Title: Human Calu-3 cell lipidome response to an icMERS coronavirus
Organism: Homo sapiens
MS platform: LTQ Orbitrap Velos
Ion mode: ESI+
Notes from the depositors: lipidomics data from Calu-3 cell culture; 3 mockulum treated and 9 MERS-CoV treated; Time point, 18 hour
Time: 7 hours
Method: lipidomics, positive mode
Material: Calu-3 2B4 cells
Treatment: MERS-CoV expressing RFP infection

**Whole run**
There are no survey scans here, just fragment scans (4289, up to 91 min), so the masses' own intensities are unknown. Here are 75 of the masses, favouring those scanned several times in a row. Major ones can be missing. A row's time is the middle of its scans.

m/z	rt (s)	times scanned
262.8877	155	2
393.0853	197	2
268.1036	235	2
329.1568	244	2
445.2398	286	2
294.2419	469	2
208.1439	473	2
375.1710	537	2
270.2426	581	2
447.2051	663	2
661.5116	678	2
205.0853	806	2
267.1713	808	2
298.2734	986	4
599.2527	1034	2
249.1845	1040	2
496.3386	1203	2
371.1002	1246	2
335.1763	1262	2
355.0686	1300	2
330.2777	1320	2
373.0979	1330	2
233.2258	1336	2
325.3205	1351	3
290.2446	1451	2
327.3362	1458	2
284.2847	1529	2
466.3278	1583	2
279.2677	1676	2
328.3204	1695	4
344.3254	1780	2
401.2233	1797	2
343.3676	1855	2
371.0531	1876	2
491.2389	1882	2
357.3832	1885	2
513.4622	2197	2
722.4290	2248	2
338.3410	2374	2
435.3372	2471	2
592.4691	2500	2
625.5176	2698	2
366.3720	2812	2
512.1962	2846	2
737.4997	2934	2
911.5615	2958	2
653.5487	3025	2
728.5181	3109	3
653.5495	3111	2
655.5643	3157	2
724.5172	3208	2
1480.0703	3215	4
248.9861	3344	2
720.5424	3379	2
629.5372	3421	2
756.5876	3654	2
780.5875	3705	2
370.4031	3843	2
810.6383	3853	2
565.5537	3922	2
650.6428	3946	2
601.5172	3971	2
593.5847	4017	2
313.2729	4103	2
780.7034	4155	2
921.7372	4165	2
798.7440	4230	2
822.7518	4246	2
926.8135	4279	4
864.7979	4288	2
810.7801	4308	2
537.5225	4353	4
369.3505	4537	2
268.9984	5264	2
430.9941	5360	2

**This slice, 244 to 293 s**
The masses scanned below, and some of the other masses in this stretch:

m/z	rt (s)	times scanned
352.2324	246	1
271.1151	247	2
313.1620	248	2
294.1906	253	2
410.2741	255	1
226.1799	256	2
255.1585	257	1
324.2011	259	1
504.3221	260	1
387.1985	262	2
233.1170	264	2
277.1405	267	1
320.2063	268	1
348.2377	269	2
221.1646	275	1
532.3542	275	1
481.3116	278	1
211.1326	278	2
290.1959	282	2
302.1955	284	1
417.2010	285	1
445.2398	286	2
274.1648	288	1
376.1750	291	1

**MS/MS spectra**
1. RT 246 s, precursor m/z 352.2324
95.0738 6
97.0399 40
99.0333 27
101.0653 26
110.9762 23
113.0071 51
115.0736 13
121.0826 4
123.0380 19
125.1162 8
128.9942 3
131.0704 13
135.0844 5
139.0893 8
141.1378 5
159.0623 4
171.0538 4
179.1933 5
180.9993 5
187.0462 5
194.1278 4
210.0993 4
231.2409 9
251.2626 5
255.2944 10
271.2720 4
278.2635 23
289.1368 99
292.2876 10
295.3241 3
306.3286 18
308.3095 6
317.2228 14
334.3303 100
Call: Small ions: 131.0704 C6H11O3+, 97.0399 C4H5N2O+.

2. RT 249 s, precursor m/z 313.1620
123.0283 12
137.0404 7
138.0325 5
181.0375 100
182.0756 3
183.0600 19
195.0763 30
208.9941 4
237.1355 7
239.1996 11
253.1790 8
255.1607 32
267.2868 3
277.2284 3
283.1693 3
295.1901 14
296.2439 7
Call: Ion formula probably C14H26NaO6+. A better scan would help confirm this. Some main peaks are unassigned, so the spectrum may be mixed.

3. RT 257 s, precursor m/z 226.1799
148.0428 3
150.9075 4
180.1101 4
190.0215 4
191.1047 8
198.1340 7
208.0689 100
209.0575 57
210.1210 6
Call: Composition C13H24NO2+; not identified further. A better scan would help confirm this. Some main peaks are unassigned, so the spectrum may be mixed.

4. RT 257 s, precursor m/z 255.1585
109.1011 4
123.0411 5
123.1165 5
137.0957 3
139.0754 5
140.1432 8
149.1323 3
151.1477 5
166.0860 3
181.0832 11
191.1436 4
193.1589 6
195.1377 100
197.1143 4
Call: C14H23O4+; most likely C14H22O4 as [M+H]+. No structure assigned.
Fragment ions: 123.1165: C9H15+ | 139.0754: C8H11O2+ | 151.1477: C11H19+ | 193.1589: C13H21O+ (loss of CH2O3) | 195.1377: C12H19O2+ (loss of C2H4O2)

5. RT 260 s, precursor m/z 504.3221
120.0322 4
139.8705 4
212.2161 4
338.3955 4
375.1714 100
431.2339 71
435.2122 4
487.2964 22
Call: Ion formula probably C29H47NO4P+.
Fragment ions: 375.1714: C21H28O4P+ | 431.2339: C25H36O4P+ (loss of C4H11N) | 487.2964: C29H44O4P+ (loss of NH3)
Structure candidates for C29H43O4P [M+NH4]+, most likely first: CC(C)(C)c1cc2c(c(C(C)(C)C)c1)OP(=O)(O)Oc1c(cc(C(C)(C)C)cc1C(C)(C)C)C2 (0.47) | other (0.53)

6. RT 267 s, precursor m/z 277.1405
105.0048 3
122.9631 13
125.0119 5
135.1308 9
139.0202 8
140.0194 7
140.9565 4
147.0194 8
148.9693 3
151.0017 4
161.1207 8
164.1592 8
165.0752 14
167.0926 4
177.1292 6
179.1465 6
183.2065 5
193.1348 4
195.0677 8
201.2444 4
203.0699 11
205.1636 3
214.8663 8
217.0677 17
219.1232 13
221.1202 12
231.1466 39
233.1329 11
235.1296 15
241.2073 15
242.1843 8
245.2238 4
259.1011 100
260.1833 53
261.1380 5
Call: Ion formula probably C14H22NaO4+. A better scan would help confirm this. Some main peaks are unassigned, so the spectrum may be mixed.

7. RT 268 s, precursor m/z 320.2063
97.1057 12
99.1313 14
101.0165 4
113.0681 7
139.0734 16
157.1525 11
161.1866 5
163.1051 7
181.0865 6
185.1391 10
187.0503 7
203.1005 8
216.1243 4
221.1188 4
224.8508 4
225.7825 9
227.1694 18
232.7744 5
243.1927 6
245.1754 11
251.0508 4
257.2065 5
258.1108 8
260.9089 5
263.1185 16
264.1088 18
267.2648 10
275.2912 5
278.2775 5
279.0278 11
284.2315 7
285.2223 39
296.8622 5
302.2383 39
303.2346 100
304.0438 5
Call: Ion formula probably C15H30NO6+. A better scan would help confirm this. Some main peaks are unassigned, so the spectrum may be mixed.

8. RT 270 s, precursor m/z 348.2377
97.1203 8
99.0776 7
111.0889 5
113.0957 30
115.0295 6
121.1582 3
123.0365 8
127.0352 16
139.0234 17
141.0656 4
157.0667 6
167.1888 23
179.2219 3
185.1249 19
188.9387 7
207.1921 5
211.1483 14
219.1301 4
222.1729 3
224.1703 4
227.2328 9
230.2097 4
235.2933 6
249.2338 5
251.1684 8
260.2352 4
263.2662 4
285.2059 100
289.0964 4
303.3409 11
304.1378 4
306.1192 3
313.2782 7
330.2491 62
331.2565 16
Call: Ion formula probably C17H34NO6+. A better scan would help confirm this.

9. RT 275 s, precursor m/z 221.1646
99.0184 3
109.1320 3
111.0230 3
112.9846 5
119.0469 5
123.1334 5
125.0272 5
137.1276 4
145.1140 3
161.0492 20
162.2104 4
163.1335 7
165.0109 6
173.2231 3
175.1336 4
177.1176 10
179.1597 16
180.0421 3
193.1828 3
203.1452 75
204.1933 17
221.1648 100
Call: Ion formula probably C13H21N2O+. A better scan would help confirm this. Some main peaks are unassigned, so the spectrum may be mixed.

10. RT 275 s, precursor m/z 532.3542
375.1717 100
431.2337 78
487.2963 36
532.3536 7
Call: Precursor loses C2H7N to 487.2963. Candidate ion formulas, none certain: C31H51NO4P+ 0.24.

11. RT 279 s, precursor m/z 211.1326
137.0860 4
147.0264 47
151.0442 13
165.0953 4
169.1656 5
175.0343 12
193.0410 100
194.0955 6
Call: Composition C12H19O3+; not identified further. A better scan would help confirm this. Some main peaks are unassigned, so the spectrum may be mixed.

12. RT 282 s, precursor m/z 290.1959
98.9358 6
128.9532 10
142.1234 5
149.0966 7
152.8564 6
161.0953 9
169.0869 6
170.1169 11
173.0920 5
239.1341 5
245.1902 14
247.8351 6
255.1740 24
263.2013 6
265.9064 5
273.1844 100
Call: Not annotated.

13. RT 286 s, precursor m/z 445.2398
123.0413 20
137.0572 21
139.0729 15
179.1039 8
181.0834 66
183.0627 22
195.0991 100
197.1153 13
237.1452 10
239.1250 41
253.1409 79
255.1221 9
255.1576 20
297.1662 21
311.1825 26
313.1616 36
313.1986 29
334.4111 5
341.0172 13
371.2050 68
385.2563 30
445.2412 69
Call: Ion formula probably C20H38NaO9+.
Fragment ions: 123.0413: C5H8NaO2+ | 137.0572: C6H10NaO2+ | 139.0729: C6H12NaO2+ | 179.1039: C9H16NaO2+ | 181.0834: C8H14NaO3+ | 183.0627: C7H12NaO4+ | 195.0991: C9H16NaO3+ | 197.1153: C9H18NaO3+ | 237.1452: C12H22NaO3+ | 239.1250: C11H20NaO4+ | 253.1409: C12H22NaO4+ | 255.1576: C14H23O4+ | 297.1662: C14H26NaO5+ | 311.1825: C15H28NaO5+ | 313.1616: C14H26NaO6+ | 313.1986: C15H30NaO5+ | 445.2412: precursor

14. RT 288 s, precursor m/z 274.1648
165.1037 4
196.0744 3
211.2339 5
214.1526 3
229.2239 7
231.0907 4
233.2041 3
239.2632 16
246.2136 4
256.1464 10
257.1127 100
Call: Ion formula probably C13H24NO5+. A better scan would help confirm this. Some main peaks are unassigned, so the spectrum may be mixed.

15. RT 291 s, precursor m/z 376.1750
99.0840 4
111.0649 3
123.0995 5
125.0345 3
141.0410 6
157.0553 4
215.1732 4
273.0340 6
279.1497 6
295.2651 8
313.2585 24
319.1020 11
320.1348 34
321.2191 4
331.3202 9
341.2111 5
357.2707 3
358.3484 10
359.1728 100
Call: Ion formula probably C20H26NO6+. A better scan would help confirm this.
Fragment ions: 359.1728: C20H25NO5+•

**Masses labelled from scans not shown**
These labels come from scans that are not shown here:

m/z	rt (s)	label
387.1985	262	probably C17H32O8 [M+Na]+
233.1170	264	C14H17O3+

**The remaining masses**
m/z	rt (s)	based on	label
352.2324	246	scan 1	not assigned
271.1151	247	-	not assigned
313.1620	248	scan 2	tentatively C14H26NaO6+ (the spectrum may be mixed)
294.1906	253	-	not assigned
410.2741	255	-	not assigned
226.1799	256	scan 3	probably C13H24NO2+ (the spectrum may be mixed)
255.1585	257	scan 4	probably C14H22O4 [M+H]+
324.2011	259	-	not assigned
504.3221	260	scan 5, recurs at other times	tentatively C29H47NO4P+ (perhaps background, or a peak's tail)
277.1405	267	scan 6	tentatively C14H22NaO4+ (the spectrum may be mixed)
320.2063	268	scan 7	tentatively C15H30NO6+ (the spectrum may be mixed)
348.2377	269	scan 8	tentatively C17H34NO6+
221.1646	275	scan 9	tentatively C13H21N2O+ (the spectrum may be mixed)
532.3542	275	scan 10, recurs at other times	not assigned (perhaps background, or a peak's tail)
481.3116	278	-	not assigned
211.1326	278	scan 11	probably C12H19O3+ (the spectrum may be mixed)
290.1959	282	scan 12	not assigned
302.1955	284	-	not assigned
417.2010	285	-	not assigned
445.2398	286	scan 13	tentatively C20H38NaO9+
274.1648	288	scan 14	tentatively C13H24NO5+ (the spectrum may be mixed)
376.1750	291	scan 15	tentatively C20H26NO6+